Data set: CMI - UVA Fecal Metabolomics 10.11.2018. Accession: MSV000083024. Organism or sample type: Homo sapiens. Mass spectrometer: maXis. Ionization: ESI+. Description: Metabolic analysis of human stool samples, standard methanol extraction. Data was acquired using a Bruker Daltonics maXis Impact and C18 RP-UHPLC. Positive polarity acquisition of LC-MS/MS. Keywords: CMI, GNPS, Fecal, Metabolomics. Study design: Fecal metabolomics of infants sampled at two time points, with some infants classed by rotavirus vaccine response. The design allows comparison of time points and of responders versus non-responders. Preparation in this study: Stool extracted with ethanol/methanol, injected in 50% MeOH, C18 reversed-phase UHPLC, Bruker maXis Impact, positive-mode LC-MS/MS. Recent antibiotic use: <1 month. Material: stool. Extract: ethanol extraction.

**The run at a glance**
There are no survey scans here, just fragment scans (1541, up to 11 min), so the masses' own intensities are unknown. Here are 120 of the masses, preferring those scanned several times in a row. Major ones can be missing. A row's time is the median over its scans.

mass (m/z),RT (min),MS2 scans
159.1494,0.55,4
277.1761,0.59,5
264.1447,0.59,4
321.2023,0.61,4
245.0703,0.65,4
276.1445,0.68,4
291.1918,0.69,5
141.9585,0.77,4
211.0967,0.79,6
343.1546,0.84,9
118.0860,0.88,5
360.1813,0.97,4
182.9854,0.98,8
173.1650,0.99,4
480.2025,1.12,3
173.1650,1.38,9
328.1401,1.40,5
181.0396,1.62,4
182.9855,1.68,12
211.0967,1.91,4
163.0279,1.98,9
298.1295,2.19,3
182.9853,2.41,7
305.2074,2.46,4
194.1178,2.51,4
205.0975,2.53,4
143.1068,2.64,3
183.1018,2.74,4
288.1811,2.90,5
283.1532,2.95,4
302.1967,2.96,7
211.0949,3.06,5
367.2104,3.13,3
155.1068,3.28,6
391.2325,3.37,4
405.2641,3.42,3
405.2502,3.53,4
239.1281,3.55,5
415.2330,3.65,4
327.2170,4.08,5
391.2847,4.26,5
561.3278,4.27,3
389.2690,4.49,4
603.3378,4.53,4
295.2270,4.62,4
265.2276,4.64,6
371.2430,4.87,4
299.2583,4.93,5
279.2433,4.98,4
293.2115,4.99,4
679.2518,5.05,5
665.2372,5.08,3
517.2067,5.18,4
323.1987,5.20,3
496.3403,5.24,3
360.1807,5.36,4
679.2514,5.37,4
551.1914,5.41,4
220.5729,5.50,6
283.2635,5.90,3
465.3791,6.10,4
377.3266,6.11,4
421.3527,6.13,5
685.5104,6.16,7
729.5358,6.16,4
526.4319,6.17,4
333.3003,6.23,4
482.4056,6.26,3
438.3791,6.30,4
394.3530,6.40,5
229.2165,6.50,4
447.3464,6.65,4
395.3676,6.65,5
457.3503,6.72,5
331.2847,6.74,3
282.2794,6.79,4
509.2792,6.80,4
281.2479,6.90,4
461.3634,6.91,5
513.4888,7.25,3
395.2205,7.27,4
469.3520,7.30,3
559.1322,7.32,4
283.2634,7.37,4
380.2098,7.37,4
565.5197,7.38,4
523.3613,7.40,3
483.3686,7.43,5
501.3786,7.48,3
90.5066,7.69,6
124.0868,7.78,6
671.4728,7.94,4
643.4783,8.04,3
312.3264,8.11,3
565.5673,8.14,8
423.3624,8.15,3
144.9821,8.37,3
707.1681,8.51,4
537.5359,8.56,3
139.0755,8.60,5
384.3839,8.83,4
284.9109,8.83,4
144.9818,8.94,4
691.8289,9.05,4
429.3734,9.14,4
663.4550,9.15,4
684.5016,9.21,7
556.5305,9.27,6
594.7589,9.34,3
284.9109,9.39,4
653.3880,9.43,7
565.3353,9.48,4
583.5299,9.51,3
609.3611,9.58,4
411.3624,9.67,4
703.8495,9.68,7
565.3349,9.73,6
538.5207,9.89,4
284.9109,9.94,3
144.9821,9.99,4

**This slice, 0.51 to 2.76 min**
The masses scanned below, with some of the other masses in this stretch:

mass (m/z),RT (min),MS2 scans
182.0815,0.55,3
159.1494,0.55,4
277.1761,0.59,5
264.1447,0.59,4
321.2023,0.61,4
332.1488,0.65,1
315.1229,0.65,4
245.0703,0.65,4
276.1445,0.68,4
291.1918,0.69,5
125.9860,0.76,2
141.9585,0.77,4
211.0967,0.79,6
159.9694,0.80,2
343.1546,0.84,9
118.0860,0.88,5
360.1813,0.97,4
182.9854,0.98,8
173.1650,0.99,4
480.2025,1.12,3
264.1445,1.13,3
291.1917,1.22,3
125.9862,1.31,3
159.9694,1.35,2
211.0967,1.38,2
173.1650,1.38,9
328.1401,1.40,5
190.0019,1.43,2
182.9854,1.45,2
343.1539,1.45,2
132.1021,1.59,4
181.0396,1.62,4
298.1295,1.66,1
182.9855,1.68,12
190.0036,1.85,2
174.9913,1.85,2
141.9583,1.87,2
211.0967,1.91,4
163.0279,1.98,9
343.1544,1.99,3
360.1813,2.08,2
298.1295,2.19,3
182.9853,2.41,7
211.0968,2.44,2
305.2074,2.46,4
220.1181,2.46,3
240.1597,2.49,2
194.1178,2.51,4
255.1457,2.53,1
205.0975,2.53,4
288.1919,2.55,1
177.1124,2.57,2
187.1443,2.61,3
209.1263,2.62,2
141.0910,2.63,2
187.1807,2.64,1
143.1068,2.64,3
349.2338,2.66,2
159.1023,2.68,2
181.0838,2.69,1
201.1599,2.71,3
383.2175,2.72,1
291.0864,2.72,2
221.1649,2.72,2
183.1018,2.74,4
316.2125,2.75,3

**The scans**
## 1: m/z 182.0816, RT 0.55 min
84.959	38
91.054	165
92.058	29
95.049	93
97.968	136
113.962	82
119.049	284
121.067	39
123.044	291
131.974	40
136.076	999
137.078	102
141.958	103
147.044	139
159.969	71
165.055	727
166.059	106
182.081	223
[M+H]+ of C9H11NO3: Tyrosine, NC(Cc1ccc(O)cc1)C(=O)O. Class: Carboxylic acids and derivatives. This scan alone may not settle the call.
Candidates for C9H11NO3 [M+H]+, with the chance of each: Tyrosine, NC(Cc1ccc(O)cc1)C(=O)O (0.91) | other (0.09)
Fragment ions: 91.054: C7H7+ benzyl/tropylium | 95.049: C6H7O+ loss of C3H5NO2 | 119.049: C8H7O+ loss of CH5NO2 | 123.044: C7H7O2+ loss of C2H5NO | 136.076: C8H10NO+ tyrosine immonium | 147.044: C9H7O2+ loss of H2O + NH3 | 165.055: C9H9O3+ loss of NH3 | 182.081: precursor

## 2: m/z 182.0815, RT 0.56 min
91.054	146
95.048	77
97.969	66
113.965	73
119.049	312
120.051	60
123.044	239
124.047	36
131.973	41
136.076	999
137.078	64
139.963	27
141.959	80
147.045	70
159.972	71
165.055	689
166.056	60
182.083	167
Ion formula C9H12NO3+; adduct and structure open. Class: Carboxylic acids and derivatives. This scan alone may not settle the call.
Fragment ions: 91.054: C7H7+ loss of C2H5NO3 | 119.049: C8H7O+ loss of CH5NO2 | 123.044: C7H7O2+ loss of C2H5NO | 136.076: C8H10NO+ loss of CH2O2 | 165.055: C9H9O3+ loss of NH3 | 182.083: precursor

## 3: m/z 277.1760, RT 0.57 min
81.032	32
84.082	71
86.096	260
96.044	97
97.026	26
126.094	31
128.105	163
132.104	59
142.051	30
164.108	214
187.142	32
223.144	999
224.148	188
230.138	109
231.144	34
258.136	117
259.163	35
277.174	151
Ion C12H25N2O5+, likely [M+H]+ of C12H24N2O5; structure open. Class: Organooxygen compounds. This scan alone may not settle the call.
Candidates for C12H24N2O5 [M+H]+, with the chance of each: CC(=O)NCCCCCNCC(=O)C(O)C(O)CO (in silico) (0.14) | CC(=O)NCCCCCNCC1(O)OCC(O)C1O (in silico) (0.04) | other (0.82)
Fragment ions: 86.096: C5H12N+ | 96.044: C5H6NO+ | 164.108: C10H14NO+ | 223.144: C12H19N2O2+ loss of 3 H2O | 230.138: C11H20NO4+ loss of CH5NO | 277.174: precursor

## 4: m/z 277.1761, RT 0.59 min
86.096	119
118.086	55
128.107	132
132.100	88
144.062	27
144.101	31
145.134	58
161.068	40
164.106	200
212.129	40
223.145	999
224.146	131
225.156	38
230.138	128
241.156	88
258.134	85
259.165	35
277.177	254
Ion formula C12H25N2O5+; adduct and structure open. This scan alone may not settle the call.

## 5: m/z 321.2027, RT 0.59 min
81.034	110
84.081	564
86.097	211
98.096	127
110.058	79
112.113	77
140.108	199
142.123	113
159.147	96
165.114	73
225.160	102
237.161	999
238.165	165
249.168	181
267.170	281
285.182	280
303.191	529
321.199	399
Ion C14H29N2O6+, likely [M+H]+ of C14H28N2O6; structure open. Class: Organooxygen compounds.
Candidates for C14H28N2O6 [M+H]+, with the chance of each: CCC(=O)NCCCCCNCC(=O)C(O)C(O)C(O)CO (in silico) (0.16) | CNC(CCCCNCC(=O)C(O)C(O)C(O)CO)C(C)=O (0.05) | other (0.79)
Fragment ions: 81.034: C5H5O+ | 84.081: C5H10N+ | 98.096: C6H12N+ | 112.113: C7H14N+ | 140.108: C8H14NO+ | 142.123: C8H16NO+ | 225.160: C12H21N2O2+ | 267.170: C14H23N2O3+ loss of 3 H2O | 303.191: C14H27N2O5+ loss of H2O | 321.199: precursor

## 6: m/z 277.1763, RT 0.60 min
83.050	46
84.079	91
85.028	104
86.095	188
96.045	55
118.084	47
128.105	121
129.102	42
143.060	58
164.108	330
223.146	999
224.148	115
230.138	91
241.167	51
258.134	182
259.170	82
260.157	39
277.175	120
Ion formula C12H25N2O5+; adduct and structure open. This scan alone may not settle the call.

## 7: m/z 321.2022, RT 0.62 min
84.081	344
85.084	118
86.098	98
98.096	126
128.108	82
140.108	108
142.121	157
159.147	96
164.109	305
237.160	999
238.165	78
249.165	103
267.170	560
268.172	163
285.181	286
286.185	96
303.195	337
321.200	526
Ion C14H29N2O6+, likely [M+H]+ of C14H28N2O6; structure open. This scan alone may not settle the call.
Candidates for C14H28N2O6 [M+H]+, with the chance of each: CCC(=O)NCCCCCNCC(=O)C(O)C(O)C(O)CO (in silico) (0.18) | other (0.82)
Fragment ions: 84.081: C5H10N+ | 98.096: C6H12N+ | 237.160: C13H21N2O2+ | 267.170: C14H23N2O3+ loss of 3 H2O | 285.181: C14H25N2O4+ loss of 2 H2O | 321.200: precursor

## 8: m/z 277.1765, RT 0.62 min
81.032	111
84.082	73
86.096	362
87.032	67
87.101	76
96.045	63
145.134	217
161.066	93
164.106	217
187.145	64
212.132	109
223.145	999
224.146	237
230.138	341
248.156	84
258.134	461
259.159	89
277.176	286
Best ion formula, uncertain: C12H25N2O5+. This scan alone may not settle the call.

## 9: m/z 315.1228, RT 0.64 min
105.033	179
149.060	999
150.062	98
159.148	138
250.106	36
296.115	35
[M+H]+ of C18H18O5; best candidate, uncertain: Diethylene glycol dibenzoate, O=C(OCCOCCOC(=O)c1ccccc1)c1ccccc1. This scan alone may not settle the call.
Candidates for C18H18O5 [M+H]+, with the chance of each: Diethylene glycol dibenzoate, O=C(OCCOCCOC(=O)c1ccccc1)c1ccccc1 (0.56) | 2,2'-[Oxybis(2,1-ethanediyloxy)]dibenzaldehyde, O=Cc1ccccc1OCCOCCOc1ccccc1C=O (0.06) | other (0.38)
Fragment ions: 105.033: C7H5O+ | 149.060: C9H9O2+

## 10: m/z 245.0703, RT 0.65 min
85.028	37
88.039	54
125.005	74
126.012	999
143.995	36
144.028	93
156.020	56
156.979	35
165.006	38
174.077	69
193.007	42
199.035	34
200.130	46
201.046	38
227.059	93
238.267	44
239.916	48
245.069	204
Ion C8H13N4O3S+, likely [M+H]+ of C8H12N4O3S; structure open.
Candidates for C8H12N4O3S [M+H]+, with the chance of each: Nc1nc(C(=NO)C(=O)NCCCO)cs1 (in silico) (0.08) | CON=C(C(=O)NCCO)c1csc(N)n1 (0.04) | other (0.88)
Fragment ions: 88.039: C3H6NO2+ | 125.005: C6H5OS+ | 126.012: C4H4N3S+ | 227.059: C8H11N4O2S+ loss of H2O | 245.069: precursor

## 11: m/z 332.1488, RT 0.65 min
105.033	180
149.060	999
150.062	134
[M+NH4]+ of C18H18O5: Diethylene glycol dibenzoate, O=C(OCCOCCOC(=O)c1ccccc1)c1ccccc1. Class: Benzene and substituted derivatives.
Candidates for C18H18O5 [M+NH4]+, with the chance of each: Diethylene glycol dibenzoate, O=C(OCCOCCOC(=O)c1ccccc1)c1ccccc1 (0.97) | other (0.03)
Fragment ions: 105.033: C7H5O+ benzoyl | 149.060: C9H9O2+

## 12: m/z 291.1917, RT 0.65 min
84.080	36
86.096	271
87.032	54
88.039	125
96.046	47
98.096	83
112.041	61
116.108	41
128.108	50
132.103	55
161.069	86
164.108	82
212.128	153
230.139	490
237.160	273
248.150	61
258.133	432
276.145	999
Neutral losses: 3 H2O to 237.160. Fragments with one fitting formula: 98.096 C6H12N+, 88.039 C3H6NO2+. No confident formula. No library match.

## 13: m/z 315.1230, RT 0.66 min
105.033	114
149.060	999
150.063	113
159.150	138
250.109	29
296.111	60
[M+H]+ of C18H18O5; a weak lead is Diethylene glycol dibenzoate, O=C(OCCOCCOC(=O)c1ccccc1)c1ccccc1 or something close to it. This scan alone may not settle the call.
Candidates for C18H18O5 [M+H]+, with the chance of each: Diethylene glycol dibenzoate, O=C(OCCOCCOC(=O)c1ccccc1)c1ccccc1 (0.46) | other (0.54)
Fragment ions: 105.033: C7H5O+ | 149.060: C9H9O2+

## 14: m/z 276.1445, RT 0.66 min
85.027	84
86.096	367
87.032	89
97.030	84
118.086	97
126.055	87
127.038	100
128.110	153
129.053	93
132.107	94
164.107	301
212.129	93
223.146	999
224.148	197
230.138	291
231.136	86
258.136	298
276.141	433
Best ion formula, uncertain: C12H22NO6+.

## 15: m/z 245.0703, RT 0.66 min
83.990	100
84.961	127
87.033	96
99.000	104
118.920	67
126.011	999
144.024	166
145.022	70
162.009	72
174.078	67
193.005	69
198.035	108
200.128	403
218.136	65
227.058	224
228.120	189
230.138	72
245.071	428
Ion C8H13N4O3S+, likely [M+H]+ of C8H12N4O3S; structure open. This scan alone may not settle the call.
Fragment ions: 83.990: C3H2NS+ | 99.000: C3H3N2S+ | 126.011: C4H4N3S+ | 245.071: precursor

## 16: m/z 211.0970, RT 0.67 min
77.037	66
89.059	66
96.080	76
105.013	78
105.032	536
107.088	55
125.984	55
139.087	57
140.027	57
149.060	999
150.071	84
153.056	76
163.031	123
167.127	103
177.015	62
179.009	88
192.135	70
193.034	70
[M+H]+ of C11H14O4; best candidate, uncertain: 2-(2-Hydroxyethoxy)ethyl benzoate, O=C(OCCOCCO)c1ccccc1. Class: Benzene and substituted derivatives.
Candidates for C11H14O4 [M+H]+, with the chance of each: 2-(2-Hydroxyethoxy)ethyl benzoate, O=C(OCCOCCO)c1ccccc1 (0.56) | other (0.44)
Fragment ions: 89.059: C4H9O2+ | 149.060: C9H9O2+ loss of C2H6O2

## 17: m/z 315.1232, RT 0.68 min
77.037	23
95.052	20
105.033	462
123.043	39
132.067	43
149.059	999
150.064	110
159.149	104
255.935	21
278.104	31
Likely Diethylene glycol dibenzoate, O=C(OCCOCCOC(=O)c1ccccc1)c1ccccc1 (C18H18O5, [M+H]+). This scan alone may not settle the call.
Candidates for C18H18O5 [M+H]+, with the chance of each: Diethylene glycol dibenzoate, O=C(OCCOCCOC(=O)c1ccccc1)c1ccccc1 (0.87) | other (0.13)
Fragment ions: 105.033: C7H5O+ benzoyl | 149.059: C9H9O2+

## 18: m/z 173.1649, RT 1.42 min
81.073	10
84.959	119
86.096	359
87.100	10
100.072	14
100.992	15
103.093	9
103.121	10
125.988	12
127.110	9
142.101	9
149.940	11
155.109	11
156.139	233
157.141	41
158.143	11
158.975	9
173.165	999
Best ion formula, uncertain: C9H21N2O+. This spectrum alone may not be enough to confirm it.

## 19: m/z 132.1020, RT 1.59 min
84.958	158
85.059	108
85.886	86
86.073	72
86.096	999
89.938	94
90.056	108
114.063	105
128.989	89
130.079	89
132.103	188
Ion C6H14NO2+, likely [M+H]+ of C6H13NO2; structure open. Class: Carboxylic acids and derivatives.
Candidates for C6H13NO2 [M+H]+, with the chance of each: Isoleucine, CCC(C)C(N)C(=O)O (0.21) | Leucine, CC(C)CC(N)C(=O)O (0.06) | other (0.73)
Fragment ions: 86.096: C5H12N+ loss of CH2O2 | 90.056: C3H8NO2+ loss of C3H6 | 132.103: precursor

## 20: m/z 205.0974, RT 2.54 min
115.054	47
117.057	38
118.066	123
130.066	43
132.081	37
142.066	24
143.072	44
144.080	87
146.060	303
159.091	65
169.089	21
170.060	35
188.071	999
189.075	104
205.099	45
Neutral formula C11H12N2O2 ([M+H]+); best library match Tryptophan, SMILES NC(Cc1c[nH]c2ccccc12)C(=O)O. The spectrum does not separate it from O=C(O)CNCc1c[nH]c2ccccc12. Belongs to Indoles and derivatives.
Fragment ions: 115.054: C9H7+ loss of C2H6N2O2 | 118.066: C8H8N+ loss of C3H5NO2 | 132.081: C9H10N+ loss of C2H3NO2 | 142.066: C10H8N+ loss of CH5NO2 | 144.080: C10H10N+ loss of CH3NO2 | 146.060: C9H8NO+ loss of C2H5NO | 159.091: C10H11N2+ loss of CH2O2 | 170.060: C11H8NO+ loss of H2O + NH3 | 188.071: C11H10NO2+ loss of NH3 | 205.099: precursor

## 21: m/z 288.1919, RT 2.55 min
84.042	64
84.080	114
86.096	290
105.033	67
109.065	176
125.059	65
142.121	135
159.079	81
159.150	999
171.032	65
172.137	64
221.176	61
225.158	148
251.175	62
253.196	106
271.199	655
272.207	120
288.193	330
Neutral losses: C5H7NO3 to 159.150. Fragments with one fitting formula: 86.096 C5H12N+. No confident formula. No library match.

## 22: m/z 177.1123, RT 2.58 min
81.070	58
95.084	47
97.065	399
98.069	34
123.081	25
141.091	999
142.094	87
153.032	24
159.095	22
Ion C8H17O4+, likely [M+H]+ of C8H16O4; structure open.
Candidates for C8H16O4 [M+H]+, with the chance of each: CC(O)C1(O)CCC(O)OC1C (in silico) (0.08) | 2,3-Dihydropyrenophorolic acid, CC(O)CCC(O)CCC(=O)O (0.04) | other (0.88)
Fragment ions: 81.070: C6H9+ | 97.065: C6H9O+ | 141.091: C8H13O2+ loss of 2 H2O

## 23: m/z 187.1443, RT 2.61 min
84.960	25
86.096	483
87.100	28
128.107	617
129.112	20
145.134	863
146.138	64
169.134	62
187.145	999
[M+H]+ of C9H18N2O2: N-(5-acetamidopentyl)acetamide, CC(=O)NCCCCCNC(C)=O. Class: Carboxylic acids and derivatives.
Candidates for C9H18N2O2 [M+H]+, with the chance of each: N-(5-acetamidopentyl)acetamide, CC(=O)NCCCCCNC(C)=O (1.00) | other (0.00)
Fragment ions: 86.096: C5H12N+ | 128.107: C7H14NO+ loss of C2H5NO | 145.134: C7H17N2O+ loss of C2H2O | 187.145: precursor

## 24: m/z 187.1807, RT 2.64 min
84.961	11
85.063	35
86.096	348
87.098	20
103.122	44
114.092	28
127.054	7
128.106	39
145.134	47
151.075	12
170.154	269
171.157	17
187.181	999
Ion C10H23N2O+, likely [M+H]+ of C10H22N2O; structure open.
Candidates for C10H22N2O [M+H]+, with the chance of each: C5:0 Cadaverine, CCCCC(=O)NCCCCCN (in silico) (0.06) | N-(5-aminopentyl)-3-methylbutanamide, CC(C)CC(=O)NCCCCCN (in silico) (0.05) | other (0.89)
Fragment ions: 86.096: C5H12N+ | 103.122: C5H15N2+ loss of C5H8O | 114.092: C6H12NO+ loss of C4H11N | 128.106: C7H14NO+ loss of C3H9N | 145.134: C7H17N2O+ loss of C3H6 | 170.154: C10H20NO+ loss of NH3 | 187.181: precursor

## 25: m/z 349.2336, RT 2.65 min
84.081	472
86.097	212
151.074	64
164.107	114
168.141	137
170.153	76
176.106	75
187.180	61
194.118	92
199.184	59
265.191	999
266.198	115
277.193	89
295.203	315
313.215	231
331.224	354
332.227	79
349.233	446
Ion C16H33N2O6+, likely [M+H]+ of C16H32N2O6; structure open.
Fragment ions: 84.081: C5H10N+ | 86.097: C5H12N+ | 164.107: C10H14NO+ | 170.153: C10H20NO+ | 176.106: C11H14NO+ | 187.180: C10H23N2O+ | 265.191: C15H25N2O2+ | 349.233: precursor

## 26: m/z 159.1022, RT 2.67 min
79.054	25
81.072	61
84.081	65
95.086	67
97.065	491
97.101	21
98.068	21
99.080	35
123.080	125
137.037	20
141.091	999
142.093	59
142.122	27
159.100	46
Ion C8H15O3+, likely [M+H]+ of C8H14O3; structure open.
Candidates for C8H14O3 [M+H]+, with the chance of each: 7-keto-n-caprylic acid, CC(=O)CCCCCC(=O)O (0.10) | other (0.90)
Fragment ions: 95.086: C7H11+ loss of CH2O2 + H2O | 97.065: C6H9O+ loss of C2H6O2 | 123.080: C8H11O+ loss of 2 H2O | 141.091: C8H13O2+ loss of H2O | 159.100: precursor

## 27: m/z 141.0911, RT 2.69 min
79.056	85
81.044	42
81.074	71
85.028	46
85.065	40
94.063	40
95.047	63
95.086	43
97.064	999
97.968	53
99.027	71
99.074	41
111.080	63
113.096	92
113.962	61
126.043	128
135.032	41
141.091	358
Appears at about the same time as scan 22, and the two masses fit one molecule, C8H16O4, as [M+H]+ there and [M+H-2H2O]+ here. That would make the ion C8H13O2+.
Fragment ions: 85.028: C4H5O2+ loss of C4H8 | 95.086: C7H11+ loss of CH2O2 | 97.064: C6H9O+ loss of C2H4O | 111.080: C7H11O+ loss of CH2O | 113.096: C7H13O+ loss of CO | 141.091: precursor

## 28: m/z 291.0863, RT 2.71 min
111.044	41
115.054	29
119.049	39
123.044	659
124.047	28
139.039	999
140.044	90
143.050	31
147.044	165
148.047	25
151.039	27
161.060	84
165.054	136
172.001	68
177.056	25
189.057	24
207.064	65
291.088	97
[M+H]+ of epicatechin (C15H14O6); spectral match. Oc1cc(O)c2c(c1)OC(c1ccc(O)c(O)c1)C(O)C2 Alternative with the same formula: 3`,4,4`,5,7-Pentahydroxyflavan (Oc1cc(O)c2c(c1)OC(c1ccc(O)c(O)c1)CC2O). Compound class: Phenylpropanoids and polyketides / Flavonoids.
Fragment ions: 111.044: C6H7O2+ | 115.054: C9H7+ | 119.049: C8H7O+ | 123.044: C7H7O2+ | 139.039: C7H7O3+ | 147.044: C9H7O2+ | 151.039: C8H7O3+ | 161.060: C10H9O2+ | 165.054: C9H9O3+ | 207.064: C11H11O4+ loss of C4H4O2 | 291.088: precursor

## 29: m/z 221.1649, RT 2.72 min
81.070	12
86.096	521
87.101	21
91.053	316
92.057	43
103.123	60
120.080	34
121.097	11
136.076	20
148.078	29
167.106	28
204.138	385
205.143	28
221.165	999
Ion C13H21N2O+, likely [M+H]+ of C13H20N2O; structure open. Class: Benzene and substituted derivatives.
Candidates for C13H20N2O [M+H]+, with the chance of each: N-(5-aminopentyl)-2-phenylacetamide, NCCCCCNC(=O)Cc1ccccc1 (in silico) (0.23) | other (0.77)
Fragment ions: 86.096: C5H12N+ | 91.053: C7H7+ | 103.123: C5H15N2+ | 120.080: C8H10N+ | 204.138: C13H18NO+ loss of NH3 | 221.165: precursor

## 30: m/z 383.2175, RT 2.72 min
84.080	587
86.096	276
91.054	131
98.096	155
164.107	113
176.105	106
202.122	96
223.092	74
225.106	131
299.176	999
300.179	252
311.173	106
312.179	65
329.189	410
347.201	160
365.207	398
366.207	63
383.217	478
Fragments with one fitting formula: 98.096 C6H12N+, 91.054 C7H7+, 86.096 C5H12N+, 84.080 C5H10N+. No confident formula. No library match.

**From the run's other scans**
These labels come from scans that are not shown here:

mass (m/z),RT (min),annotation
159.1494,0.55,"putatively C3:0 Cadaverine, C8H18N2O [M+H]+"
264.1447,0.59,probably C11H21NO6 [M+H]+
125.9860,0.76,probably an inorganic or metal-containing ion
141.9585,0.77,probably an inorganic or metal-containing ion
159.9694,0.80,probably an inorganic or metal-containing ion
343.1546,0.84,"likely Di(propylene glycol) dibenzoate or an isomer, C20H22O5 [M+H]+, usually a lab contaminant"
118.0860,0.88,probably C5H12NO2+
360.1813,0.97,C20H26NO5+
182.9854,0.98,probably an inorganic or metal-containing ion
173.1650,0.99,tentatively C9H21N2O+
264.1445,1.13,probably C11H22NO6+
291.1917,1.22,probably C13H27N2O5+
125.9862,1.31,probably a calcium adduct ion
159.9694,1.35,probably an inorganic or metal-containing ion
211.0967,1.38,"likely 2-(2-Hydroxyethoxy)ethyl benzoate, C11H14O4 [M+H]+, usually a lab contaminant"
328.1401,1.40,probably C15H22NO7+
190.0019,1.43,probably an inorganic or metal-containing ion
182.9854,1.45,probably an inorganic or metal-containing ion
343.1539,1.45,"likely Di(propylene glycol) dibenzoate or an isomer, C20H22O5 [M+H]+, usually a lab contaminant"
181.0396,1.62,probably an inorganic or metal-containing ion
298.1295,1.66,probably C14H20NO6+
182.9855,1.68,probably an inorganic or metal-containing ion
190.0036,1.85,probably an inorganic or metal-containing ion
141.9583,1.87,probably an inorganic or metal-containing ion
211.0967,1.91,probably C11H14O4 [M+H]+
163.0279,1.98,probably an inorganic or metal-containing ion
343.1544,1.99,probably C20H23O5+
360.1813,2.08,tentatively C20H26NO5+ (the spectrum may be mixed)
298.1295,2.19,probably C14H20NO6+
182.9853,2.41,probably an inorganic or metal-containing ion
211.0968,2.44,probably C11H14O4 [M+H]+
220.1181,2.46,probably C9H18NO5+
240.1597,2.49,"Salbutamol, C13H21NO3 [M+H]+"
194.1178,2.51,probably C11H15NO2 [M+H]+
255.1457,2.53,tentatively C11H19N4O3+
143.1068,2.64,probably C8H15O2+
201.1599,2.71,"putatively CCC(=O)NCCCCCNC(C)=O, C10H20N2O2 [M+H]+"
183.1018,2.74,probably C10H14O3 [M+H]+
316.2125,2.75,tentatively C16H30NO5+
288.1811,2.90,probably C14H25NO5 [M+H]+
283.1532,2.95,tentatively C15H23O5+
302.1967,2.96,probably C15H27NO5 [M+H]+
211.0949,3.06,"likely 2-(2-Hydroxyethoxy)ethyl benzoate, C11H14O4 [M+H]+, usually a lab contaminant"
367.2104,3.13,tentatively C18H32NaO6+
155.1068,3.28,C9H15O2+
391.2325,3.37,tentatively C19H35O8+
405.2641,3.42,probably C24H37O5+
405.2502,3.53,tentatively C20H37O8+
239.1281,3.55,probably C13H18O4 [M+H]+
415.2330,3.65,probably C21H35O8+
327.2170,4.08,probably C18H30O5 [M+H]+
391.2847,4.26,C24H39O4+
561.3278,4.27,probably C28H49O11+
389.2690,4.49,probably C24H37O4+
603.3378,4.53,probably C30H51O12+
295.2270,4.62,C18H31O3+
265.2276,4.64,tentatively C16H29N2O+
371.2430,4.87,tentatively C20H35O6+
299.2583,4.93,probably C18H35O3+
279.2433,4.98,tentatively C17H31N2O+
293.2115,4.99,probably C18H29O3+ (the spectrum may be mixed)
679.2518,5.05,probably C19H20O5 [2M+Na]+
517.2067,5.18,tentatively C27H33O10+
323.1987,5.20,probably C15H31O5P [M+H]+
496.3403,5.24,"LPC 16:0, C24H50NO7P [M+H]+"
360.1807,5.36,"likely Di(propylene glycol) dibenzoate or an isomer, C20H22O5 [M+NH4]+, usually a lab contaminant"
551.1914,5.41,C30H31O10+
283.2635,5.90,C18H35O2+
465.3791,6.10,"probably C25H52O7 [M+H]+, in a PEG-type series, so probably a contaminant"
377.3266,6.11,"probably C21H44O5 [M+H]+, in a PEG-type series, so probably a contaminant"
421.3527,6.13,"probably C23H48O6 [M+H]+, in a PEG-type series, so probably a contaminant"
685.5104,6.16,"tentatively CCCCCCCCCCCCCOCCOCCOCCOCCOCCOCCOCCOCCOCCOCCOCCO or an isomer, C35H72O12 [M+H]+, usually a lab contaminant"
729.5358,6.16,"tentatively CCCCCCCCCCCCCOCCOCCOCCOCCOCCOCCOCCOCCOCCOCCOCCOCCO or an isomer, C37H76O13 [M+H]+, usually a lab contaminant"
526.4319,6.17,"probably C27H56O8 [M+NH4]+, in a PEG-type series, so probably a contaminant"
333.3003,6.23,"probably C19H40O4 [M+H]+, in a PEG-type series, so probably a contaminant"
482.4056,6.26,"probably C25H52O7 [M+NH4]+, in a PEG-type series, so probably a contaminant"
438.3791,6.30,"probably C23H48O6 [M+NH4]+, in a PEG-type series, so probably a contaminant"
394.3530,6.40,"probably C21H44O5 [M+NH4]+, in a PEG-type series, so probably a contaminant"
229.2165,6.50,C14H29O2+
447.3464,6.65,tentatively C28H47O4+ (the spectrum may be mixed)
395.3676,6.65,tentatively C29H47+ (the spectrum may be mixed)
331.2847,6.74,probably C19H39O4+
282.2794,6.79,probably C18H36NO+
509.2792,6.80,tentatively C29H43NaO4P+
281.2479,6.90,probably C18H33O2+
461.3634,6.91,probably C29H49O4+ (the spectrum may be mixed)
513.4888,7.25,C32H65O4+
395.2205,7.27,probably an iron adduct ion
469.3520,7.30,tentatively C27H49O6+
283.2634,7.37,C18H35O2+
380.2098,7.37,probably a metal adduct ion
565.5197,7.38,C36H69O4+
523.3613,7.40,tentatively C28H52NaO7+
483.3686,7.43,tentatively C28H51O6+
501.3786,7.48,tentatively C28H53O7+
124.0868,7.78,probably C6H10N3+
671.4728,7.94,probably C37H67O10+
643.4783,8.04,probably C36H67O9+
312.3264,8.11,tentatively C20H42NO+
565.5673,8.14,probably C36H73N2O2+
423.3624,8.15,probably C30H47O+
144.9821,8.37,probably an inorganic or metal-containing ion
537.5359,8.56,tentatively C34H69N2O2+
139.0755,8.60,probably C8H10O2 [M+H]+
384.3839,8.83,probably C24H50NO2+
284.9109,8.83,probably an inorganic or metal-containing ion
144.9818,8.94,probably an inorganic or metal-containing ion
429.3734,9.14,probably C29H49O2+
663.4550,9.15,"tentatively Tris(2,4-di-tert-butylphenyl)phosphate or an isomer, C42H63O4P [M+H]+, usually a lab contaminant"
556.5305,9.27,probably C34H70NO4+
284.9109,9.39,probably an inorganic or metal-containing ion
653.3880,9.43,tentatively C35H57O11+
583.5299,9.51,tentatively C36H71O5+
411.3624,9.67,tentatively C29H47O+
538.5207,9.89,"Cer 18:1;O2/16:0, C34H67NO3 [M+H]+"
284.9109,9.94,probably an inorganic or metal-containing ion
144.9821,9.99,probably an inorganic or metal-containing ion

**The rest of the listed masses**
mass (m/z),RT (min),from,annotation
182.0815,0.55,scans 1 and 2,"likely Tyrosine, C9H11NO3 [M+H]+"
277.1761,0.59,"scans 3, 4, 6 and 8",probably C12H24N2O5 [M+H]+
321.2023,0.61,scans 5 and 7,probably C14H28N2O6 [M+H]+
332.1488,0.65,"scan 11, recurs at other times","Diethylene glycol dibenzoate, C18H18O5 [M+NH4]+, usually a lab contaminant (perhaps background, or a peak's tail)"
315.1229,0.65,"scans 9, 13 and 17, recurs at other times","likely Diethylene glycol dibenzoate, C18H18O5 [M+H]+, usually a lab contaminant (perhaps background, or a peak's tail)"
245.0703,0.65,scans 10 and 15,probably C8H12N4O3S [M+H]+
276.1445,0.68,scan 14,tentatively C12H22NO6+
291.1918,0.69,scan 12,unlabelled
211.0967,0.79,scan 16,"tentatively 2-(2-Hydroxyethoxy)ethyl benzoate, C11H14O4 [M+H]+, usually a lab contaminant"
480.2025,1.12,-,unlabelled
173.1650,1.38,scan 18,tentatively C9H21N2O+
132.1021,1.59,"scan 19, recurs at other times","probably C6H13NO2 [M+H]+ (perhaps background, or a peak's tail)"
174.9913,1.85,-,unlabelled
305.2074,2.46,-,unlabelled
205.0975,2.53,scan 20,"putatively Tryptophan or an isomer, C11H12N2O2 [M+H]+"
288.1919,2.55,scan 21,unlabelled
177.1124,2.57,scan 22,probably C8H16O4 [M+H]+
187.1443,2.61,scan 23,"N-(5-acetamidopentyl)acetamide, C9H18N2O2 [M+H]+"
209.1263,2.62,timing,probably [M+Na]+ of the molecule that gives 187.1443 (N-(5-acetamidopentyl)acetamide)
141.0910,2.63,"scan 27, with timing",probably [M+H-H2O]+ of the molecule that gives 159.1023 (C8H14O3)
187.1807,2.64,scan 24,probably C10H22N2O [M+H]+
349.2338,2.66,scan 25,probably C16H32N2O6 [M+H]+
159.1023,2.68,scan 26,probably C8H14O3 [M+H]+
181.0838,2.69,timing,probably [M+Na]+ of the molecule that gives 159.1023 (C8H14O3)
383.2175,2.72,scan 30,unlabelled
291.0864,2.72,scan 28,"putatively epicatechin or an isomer, C15H14O6 [M+H]+"
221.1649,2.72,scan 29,probably C13H20N2O [M+H]+
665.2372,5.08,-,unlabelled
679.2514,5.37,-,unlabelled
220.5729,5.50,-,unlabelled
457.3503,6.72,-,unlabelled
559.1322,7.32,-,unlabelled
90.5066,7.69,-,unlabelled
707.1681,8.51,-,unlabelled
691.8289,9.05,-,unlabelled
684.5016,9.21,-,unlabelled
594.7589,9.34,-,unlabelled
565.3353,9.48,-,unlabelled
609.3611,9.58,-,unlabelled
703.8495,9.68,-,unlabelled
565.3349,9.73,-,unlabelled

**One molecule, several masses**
- At 2.61 min, 2 masses probably come from one molecule, N-(5-acetamidopentyl)acetamide (C9H18N2O2): 187.1443 [M+H]+ and 209.1263 [M+Na]+.
- At 2.68 min, 3 masses probably come from one molecule, C8H14O3: 159.1023 [M+H]+, 181.0838 [M+Na]+ and 141.0910 [M+H-H2O]+.